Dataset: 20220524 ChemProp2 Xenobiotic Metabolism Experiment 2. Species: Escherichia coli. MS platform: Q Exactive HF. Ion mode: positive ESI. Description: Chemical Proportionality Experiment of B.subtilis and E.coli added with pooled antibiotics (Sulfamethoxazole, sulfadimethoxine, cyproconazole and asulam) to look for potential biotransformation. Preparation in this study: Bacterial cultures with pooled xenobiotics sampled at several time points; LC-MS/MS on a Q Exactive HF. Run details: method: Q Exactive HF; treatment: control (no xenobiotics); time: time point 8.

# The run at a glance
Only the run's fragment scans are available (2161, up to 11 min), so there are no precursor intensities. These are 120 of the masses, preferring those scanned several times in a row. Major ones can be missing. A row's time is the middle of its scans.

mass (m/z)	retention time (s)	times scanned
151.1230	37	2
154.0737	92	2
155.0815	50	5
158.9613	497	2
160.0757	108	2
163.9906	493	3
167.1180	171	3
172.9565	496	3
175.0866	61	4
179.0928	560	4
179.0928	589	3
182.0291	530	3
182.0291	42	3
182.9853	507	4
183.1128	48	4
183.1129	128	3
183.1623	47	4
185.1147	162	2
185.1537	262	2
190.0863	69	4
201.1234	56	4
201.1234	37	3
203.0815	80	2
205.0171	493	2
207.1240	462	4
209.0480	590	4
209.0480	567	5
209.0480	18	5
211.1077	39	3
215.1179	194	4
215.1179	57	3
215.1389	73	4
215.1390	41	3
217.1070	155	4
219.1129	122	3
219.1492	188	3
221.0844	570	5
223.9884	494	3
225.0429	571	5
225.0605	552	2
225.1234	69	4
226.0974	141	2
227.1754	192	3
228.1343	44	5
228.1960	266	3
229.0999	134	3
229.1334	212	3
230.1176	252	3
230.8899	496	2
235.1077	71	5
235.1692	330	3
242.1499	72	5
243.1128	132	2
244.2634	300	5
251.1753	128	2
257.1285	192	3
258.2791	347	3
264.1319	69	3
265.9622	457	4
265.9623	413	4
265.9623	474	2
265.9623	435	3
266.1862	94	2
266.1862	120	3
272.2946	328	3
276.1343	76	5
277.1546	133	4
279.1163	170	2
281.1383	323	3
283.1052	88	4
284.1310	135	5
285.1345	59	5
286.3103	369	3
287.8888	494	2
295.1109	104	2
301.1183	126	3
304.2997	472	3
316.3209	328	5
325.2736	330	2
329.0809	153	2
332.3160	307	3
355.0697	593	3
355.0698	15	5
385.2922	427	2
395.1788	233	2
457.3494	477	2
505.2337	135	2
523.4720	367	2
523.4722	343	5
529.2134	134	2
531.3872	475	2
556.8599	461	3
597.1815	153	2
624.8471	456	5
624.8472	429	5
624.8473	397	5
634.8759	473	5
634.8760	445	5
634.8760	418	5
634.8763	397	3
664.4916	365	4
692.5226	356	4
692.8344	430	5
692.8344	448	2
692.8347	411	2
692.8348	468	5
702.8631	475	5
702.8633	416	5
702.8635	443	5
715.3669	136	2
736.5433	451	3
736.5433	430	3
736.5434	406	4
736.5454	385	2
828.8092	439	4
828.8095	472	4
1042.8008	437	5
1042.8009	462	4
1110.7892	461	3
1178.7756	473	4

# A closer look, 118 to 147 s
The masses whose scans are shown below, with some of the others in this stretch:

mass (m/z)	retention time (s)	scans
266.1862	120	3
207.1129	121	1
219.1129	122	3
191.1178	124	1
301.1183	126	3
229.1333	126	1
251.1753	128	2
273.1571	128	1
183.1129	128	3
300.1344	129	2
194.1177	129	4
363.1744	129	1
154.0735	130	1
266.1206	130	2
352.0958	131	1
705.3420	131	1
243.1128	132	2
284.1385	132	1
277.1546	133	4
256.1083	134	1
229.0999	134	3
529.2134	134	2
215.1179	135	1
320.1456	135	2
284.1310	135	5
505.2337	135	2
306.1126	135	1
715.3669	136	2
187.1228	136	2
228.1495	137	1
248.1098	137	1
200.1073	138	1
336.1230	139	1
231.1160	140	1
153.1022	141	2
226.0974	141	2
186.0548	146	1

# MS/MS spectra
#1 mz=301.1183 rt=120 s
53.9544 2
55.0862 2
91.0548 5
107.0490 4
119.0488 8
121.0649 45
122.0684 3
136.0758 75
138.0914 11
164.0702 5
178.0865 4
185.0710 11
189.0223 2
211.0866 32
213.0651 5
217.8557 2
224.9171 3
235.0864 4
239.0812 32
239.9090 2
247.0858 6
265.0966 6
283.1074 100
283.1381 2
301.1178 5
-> C16H17N2O4+; most likely C16H16N2O4 as [M+H]+. No structure assigned. Confidence 0.95.
Peaks: m/z 91.0548 C7H7+; m/z 107.0490 C7H7O+; m/z 119.0488 C8H7O+; m/z 121.0649 C8H9O+; m/z 136.0758 C8H10NO+; m/z 138.0914 C8H12NO+; m/z 164.0702 C9H10NO2+; m/z 178.0865 C10H12NO2+; m/z 185.0710 C11H9N2O+; m/z 211.0866 C13H11N2O+ loss of C3H6O3; m/z 213.0651 C12H9N2O2+ loss of C4H8O2; m/z 235.0864 C15H11N2O+; m/z 239.0812 C14H11N2O2+ loss of C2H6O2; m/z 265.0966 C16H13N2O2+ loss of 2 H2O; m/z 283.1074 C16H15N2O3+ loss of H2O; m/z 301.1178 C16H17N2O4+ precursor

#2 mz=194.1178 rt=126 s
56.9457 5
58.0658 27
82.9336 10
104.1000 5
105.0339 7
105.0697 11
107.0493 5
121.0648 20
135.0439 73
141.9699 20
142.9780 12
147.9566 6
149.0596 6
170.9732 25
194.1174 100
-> Composition C11H16NO2+; not identified further. This scan alone may not settle the call. Confidence 0.97.
Peaks: m/z 58.0658 C3H8N+; m/z 105.0339 C7H5O+ loss of C4H11NO; m/z 105.0697 C8H9+ loss of C3H7NO2; m/z 107.0493 C7H7O+ loss of C4H9NO; m/z 121.0648 C8H9O+ loss of C3H7NO; m/z 135.0439 C8H7O2+ loss of C3H9N; m/z 149.0596 C9H9O2+ loss of C2H7N; m/z 194.1174 C11H16NO2+ precursor

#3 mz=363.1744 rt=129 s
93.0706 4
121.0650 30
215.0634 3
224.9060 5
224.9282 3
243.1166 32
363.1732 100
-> Tentative formulas, best first: C27H23O+ 0.62. Under C27H23O+: fragments: 243.1166 C19H15+, 121.0650 C8H9O+, 93.0706 C7H9+. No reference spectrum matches.

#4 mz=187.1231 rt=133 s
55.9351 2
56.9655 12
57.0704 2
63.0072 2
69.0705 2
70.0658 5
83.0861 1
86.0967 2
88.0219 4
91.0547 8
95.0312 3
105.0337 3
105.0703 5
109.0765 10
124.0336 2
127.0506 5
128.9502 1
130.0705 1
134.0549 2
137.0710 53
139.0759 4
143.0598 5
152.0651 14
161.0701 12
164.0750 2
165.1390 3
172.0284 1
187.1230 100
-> Composition C12H15N2+; not identified further. This scan alone may not settle the call.

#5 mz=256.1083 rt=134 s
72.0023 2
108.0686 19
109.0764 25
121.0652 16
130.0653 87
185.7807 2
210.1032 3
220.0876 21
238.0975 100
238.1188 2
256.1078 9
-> C14H14N3O2+; most likely C14H13N3O2 as [M+H]+. No structure assigned. Confidence 0.93.
Peaks: m/z 108.0686 C6H8N2+•; m/z 109.0764 C6H9N2+; m/z 121.0652 C8H9O+; m/z 130.0653 C9H8N+; m/z 220.0876 C14H10N3+ loss of 2 H2O; m/z 238.0975 C14H12N3O+ loss of H2O; m/z 256.1078 C14H14N3O2+ precursor

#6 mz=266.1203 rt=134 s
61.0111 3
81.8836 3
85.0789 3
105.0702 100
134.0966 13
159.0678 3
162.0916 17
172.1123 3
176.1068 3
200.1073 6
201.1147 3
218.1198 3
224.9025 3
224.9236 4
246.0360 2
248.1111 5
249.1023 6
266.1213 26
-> Best ion formula, uncertain: C14H20NO2S+. Confidence 0.51.
Peaks: m/z 105.0702 C8H9+; m/z 134.0966 C9H12N+; m/z 162.0916 C10H12NO+; m/z 200.1073 C13H14NO+; m/z 248.1111 C14H18NOS+ loss of H2O; m/z 266.1213 C14H20NO2S+ precursor

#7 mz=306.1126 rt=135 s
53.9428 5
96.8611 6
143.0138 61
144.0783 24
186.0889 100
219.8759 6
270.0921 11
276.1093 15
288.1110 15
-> C14H21NNaO3S+; most likely C14H21NO3S as [M+Na]+. No structure assigned. This ion alone may not settle the call. Confidence 0.79.
Peaks: m/z 144.0783 C8H11NNa+; m/z 186.0889 C10H13NNaO+

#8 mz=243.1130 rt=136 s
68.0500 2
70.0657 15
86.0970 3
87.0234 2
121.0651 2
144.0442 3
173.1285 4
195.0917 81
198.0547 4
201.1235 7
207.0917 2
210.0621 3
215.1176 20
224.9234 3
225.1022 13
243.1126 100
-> Tentatively Fusarindole C, OCCC(O)c1nccc2c1[nH]c1ccccc12 (C14H14N2O2, [M+H]+). Confidence 0.66.
Peaks: m/z 70.0657 C4H8N+; m/z 195.0917 C13H11N2+ loss of CH4O2; m/z 198.0547 C12H8NO2+ loss of C2H7N; m/z 215.1176 C13H15N2O+ loss of CO; m/z 225.1022 C14H13N2O+ loss of H2O; m/z 243.1126 C14H15N2O2+ precursor
Chance of each structure for C14H14N2O2 [M+H]+: Fusarindole C, OCCC(O)c1nccc2c1[nH]c1ccccc12 (66%); something else (34%)

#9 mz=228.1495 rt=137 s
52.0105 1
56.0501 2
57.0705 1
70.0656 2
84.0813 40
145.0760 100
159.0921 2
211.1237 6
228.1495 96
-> C14H18N3+; most likely C14H17N3 as [M+H]+. No structure assigned. Confidence 0.99.
Peaks: m/z 84.0813 C5H10N+; m/z 145.0760 C9H9N2+ loss of C5H9N; m/z 211.1237 C14H15N2+ loss of NH3; m/z 228.1495 C14H18N3+ precursor

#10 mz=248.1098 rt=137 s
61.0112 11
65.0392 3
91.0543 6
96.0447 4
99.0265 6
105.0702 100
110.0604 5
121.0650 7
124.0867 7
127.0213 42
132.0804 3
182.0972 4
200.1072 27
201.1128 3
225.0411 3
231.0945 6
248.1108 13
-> C14H18NOS+; most likely C14H17NOS as [M+H]+. No structure assigned. Confidence 0.94.
Peaks: m/z 61.0112 C2H5S+; m/z 91.0543 C7H7+; m/z 96.0447 C5H6NO+; m/z 99.0265 C5H7S+; m/z 105.0702 C8H9+; m/z 110.0604 C6H8NO+; m/z 121.0650 C8H9O+; m/z 127.0213 C6H7OS+; m/z 182.0972 C13H12N+; m/z 200.1072 C13H14NO+ loss of CH4S; m/z 248.1108 C14H18NOS+ precursor
Chance of each structure for C14H17NOS [M+H]+: CSC=CC=CC(=O)NCCc1ccccc1 (in silico) (13%); something else (87%)

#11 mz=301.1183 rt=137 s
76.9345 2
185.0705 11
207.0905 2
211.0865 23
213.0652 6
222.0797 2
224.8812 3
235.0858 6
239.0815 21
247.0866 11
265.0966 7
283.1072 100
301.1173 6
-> Tentatively 3,4,5-trihydroxy-1-(9H-pyrido[3,4-b]indol-1-yl)pentan-1-one, O=C(CC(O)C(O)CO)c1nccc2c1[nH]c1ccccc12 (C16H16N2O4, [M+H]+). Confidence 0.64. Class: Harmala alkaloids.
Peaks: m/z 185.0705 C11H9N2O+; m/z 211.0865 C13H11N2O+ loss of C3H6O3; m/z 213.0652 C12H9N2O2+ loss of C4H8O2; m/z 239.0815 C14H11N2O2+ loss of C2H6O2; m/z 247.0866 C16H11N2O+ loss of 3 H2O; m/z 265.0966 C16H13N2O2+ loss of 2 H2O; m/z 283.1072 C16H15N2O3+ loss of H2O; m/z 301.1173 C16H17N2O4+ precursor
Chance of each structure for C16H16N2O4 [M+H]+: 3,4,5-trihydroxy-1-(9H-pyrido[3,4-b]indol-1-yl)pentan-1-one, O=C(CC(O)C(O)CO)c1nccc2c1[nH]c1ccccc12 (64%); 3,4,5-trihydroxy-2-(9H-pyrido[3,4-b]indol-1-yl)pentanal, O=CC(c1nccc2c1[nH]c1ccccc12)C(O)C(O)CO (3%); something else (33%)

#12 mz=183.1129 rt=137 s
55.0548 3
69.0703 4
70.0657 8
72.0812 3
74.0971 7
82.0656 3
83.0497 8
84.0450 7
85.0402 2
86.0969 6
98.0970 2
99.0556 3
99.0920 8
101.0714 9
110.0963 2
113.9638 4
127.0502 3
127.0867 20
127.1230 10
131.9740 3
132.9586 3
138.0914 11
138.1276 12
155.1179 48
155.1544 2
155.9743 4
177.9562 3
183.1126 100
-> Best ion formula, uncertain: C9H15N2O2+. May be an in-source fragment. Confidence 0.59.
Peaks: m/z 55.0548 C4H7+; m/z 69.0703 C5H9+; m/z 70.0657 C4H8N+; m/z 72.0812 C4H10N+; m/z 74.0971 C4H12N+; m/z 82.0656 C5H8N+; m/z 83.0497 C5H7O+; m/z 84.0450 C4H6NO+ loss of C5H9NO; m/z 85.0402 C3H5N2O+ loss of C6H10O; m/z 86.0969 C5H12N+ loss of C4H3NO2; m/z 98.0970 C6H12N+ loss of C3H3NO2; m/z 99.0556 C4H7N2O+ loss of C5H8O; m/z 99.0920 C5H11N2+ loss of C4H4O2; m/z 101.0714 C4H9N2O+ loss of C5H6O; m/z 110.0963 C7H12N+ loss of C2H3NO2; m/z 127.0502 C5H7N2O2+ loss of C4H8; m/z 127.0867 C6H11N2O+ loss of C3H4O; m/z 127.1230 C7H15N2+ loss of C2O2; m/z 138.0914 C8H12NO+ loss of CH3NO; m/z 155.1179 C8H15N2O+ loss of CO; m/z 183.1126 C9H15N2O2+ precursor

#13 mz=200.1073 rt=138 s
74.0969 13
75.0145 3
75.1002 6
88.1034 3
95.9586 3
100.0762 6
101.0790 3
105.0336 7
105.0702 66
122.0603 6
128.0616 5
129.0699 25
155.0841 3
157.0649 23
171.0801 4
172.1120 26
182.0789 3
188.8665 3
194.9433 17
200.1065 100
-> Composition C13H14NO+; not identified further. Confidence 0.99.
Peaks: m/z 100.0762 C5H10NO+; m/z 105.0336 C7H5O+ loss of C6H9N; m/z 105.0702 C8H9+ loss of C5H5NO; m/z 122.0603 C7H8NO+ loss of C6H6; m/z 129.0699 C10H9+ loss of C3H5NO; m/z 157.0649 C11H9O+ loss of C2H5N; m/z 171.0801 C12H11O+ loss of CH3N; m/z 172.1120 C12H14N+ loss of CO; m/z 200.1065 C13H14NO+ precursor
Chance of each structure for C13H13NO [M+H]+: 3-Phenyl-1-(pyrrol-1-yl)propan-1-one, O=C(CCc1ccccc1)n1cccc1 (5%); 1-(2-phenylethyl)pyrrole-2-carbaldehyde, O=Cc1cccn1CCc1ccccc1 (5%); something else (90%)

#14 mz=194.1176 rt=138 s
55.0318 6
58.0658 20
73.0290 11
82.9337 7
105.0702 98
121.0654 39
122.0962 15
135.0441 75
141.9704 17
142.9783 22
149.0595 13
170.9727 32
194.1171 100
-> C11H16NO2+; most likely C11H15NO2 as [M+H]+. No structure assigned. Confidence 0.86.
Peaks: m/z 58.0658 C3H8N+; m/z 73.0290 C3H5O2+; m/z 105.0702 C8H9+ loss of C3H7NO2; m/z 121.0654 C8H9O+ loss of C3H7NO; m/z 122.0962 C8H12N+ loss of C3H4O2; m/z 135.0441 C8H7O2+ loss of C3H9N; m/z 149.0595 C9H9O2+ loss of C2H7N; m/z 194.1171 C11H16NO2+ precursor
Chance of each structure for C11H15NO2 [M+H]+: 2-hydroxy-N-(2-phenylethyl)propanamide, CC(O)C(=O)NCCc1ccccc1 (14%); something else (86%)

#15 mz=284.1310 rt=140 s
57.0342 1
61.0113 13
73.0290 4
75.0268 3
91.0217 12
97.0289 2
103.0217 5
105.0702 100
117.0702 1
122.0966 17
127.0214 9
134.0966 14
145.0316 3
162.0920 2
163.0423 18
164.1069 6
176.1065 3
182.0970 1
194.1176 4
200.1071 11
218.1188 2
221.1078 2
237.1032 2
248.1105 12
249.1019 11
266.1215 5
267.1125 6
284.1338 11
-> Elutes with scan 7, and together they fit one molecule, C14H21NO3S, as [M+Na]+ there and [M+H]+ here. That would make the ion C14H22NO3S+.
Peaks: m/z 61.0113 C2H5S+; m/z 73.0290 C3H5O2+; m/z 91.0217 C3H7OS+; m/z 103.0217 C4H7OS+; m/z 105.0702 C8H9+; m/z 122.0966 C8H12N+; m/z 127.0214 C6H7OS+; m/z 134.0966 C9H12N+; m/z 163.0423 C6H11O3S+; m/z 164.1069 C10H14NO+; m/z 194.1176 C11H16NO2+ loss of C3H6OS; m/z 200.1071 C13H14NO+; m/z 248.1105 C14H18NOS+ loss of 2 H2O; m/z 266.1215 C14H20NO2S+ loss of H2O; m/z 284.1338 C14H22NO3S+ precursor

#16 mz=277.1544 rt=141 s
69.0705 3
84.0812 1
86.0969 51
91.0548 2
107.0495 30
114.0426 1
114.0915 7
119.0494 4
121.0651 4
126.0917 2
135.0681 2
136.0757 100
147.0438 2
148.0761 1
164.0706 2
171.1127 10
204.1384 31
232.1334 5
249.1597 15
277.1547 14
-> [M+H]+ of Cyclo(Tyr-Leu) (C15H20N2O3); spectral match. CC(C)CC1NC(=O)C(Cc2ccc(O)cc2)NC1=O No standard was run, so an isomer is possible.
Peaks: m/z 69.0705 C5H9+; m/z 84.0812 C5H10N+; m/z 86.0969 C5H12N+; m/z 91.0548 C7H7+; m/z 107.0495 C7H7O+; m/z 114.0915 C6H12NO+; m/z 119.0494 C8H7O+; m/z 121.0651 C8H9O+; m/z 126.0917 C7H12NO+; m/z 136.0757 C8H10NO+; m/z 147.0438 C9H7O2+; m/z 148.0761 C9H10NO+; m/z 164.0706 C9H10NO2+; m/z 171.1127 C8H15N2O2+; m/z 204.1384 C13H18NO+ loss of C2H3NO2; m/z 232.1334 C14H18NO2+ loss of CH3NO; m/z 249.1597 C14H21N2O2+ loss of CO; m/z 277.1547 C15H21N2O3+ precursor

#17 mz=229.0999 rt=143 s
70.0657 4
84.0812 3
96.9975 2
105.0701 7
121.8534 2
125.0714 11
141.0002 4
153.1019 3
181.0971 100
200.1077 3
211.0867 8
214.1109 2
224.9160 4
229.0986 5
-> Tentatively cyclo(methionylpropyl), CSCCC1NC(=O)C2CCCN2C1=O or a related isomer (C10H16N2O2S, [M+H]+). Confidence 0.57.
Peaks: m/z 105.0701 C8H9+; m/z 125.0714 C6H9N2O+; m/z 181.0971 C9H13N2O2+ loss of CH4S; m/z 229.0986 C10H17N2O2S+ precursor

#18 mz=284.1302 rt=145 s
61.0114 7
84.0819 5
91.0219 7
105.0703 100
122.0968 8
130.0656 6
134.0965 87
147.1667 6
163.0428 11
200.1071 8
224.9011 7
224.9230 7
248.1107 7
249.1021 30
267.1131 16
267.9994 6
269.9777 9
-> Comes out with scan 7, and together they fit one molecule, C14H21NO3S, as [M+Na]+ there and [M+H]+ here. From this scan alone: Small ions: 134.0965 C9H12N+, 130.0656 C9H8N+, 122.0968 C8H12N+, 105.0703 C8H9+. Formula: undetermined. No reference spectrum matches.

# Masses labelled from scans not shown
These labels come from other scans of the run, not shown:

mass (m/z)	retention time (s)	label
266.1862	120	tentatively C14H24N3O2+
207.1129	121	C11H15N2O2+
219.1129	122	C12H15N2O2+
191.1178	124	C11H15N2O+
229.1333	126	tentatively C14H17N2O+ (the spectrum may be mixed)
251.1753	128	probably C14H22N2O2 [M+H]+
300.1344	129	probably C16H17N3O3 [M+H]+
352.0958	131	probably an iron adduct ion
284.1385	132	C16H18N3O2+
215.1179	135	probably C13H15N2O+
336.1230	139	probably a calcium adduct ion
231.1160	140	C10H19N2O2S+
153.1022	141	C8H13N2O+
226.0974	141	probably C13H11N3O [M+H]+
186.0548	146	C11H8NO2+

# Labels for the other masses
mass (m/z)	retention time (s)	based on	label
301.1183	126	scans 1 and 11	tentatively 3,4,5-trihydroxy-1-(9H-pyrido[3,4-b]indol-1-yl)pentan-1-one, C16H16N2O4 [M+H]+
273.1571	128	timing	probably [M+Na]+ of the molecule that gives 251.1753 (C14H22N2O2)
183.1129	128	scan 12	tentatively C9H15N2O2+
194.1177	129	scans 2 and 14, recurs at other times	probably C11H15NO2 [M+H]+ (perhaps background, or a peak's tail)
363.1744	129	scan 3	unlabelled
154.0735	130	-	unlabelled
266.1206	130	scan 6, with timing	probably [M+H-H2O]+ of the molecule that gives 284.1310 (C14H21NO3S)
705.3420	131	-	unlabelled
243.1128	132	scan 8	tentatively Fusarindole C, C14H14N2O2 [M+H]+
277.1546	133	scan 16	putatively Cyclo(Tyr-Leu) or an isomer, C15H20N2O3 [M+H]+
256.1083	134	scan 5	probably C14H13N3O2 [M+H]+
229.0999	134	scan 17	tentatively cyclo(methionylpropyl) or an isomer, C10H16N2O2S [M+H]+
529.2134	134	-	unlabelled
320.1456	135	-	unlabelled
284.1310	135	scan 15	probably C14H21NO3S [M+H]+
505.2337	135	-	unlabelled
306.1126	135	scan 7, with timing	probably [M+Na]+ of the molecule that gives 284.1310 (C14H21NO3S)
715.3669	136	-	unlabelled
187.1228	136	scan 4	probably C12H15N2+
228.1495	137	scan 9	probably C14H17N3 [M+H]+
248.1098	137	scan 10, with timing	probably [M+H-2H2O]+ of the molecule that gives 284.1310 (C14H21NO3S)
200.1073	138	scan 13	C13H14NO+

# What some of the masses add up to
- At 128 s, 2 masses probably come from one molecule, C14H22N2O2: 251.1753 [M+H]+ and 273.1571 [M+Na]+.
- At 135 s, 4 masses probably come from one molecule, C14H21NO3S: 284.1310 [M+H]+, 306.1126 [M+Na]+, 266.1206 [M+H-H2O]+ and 248.1098 [M+H-2H2O]+.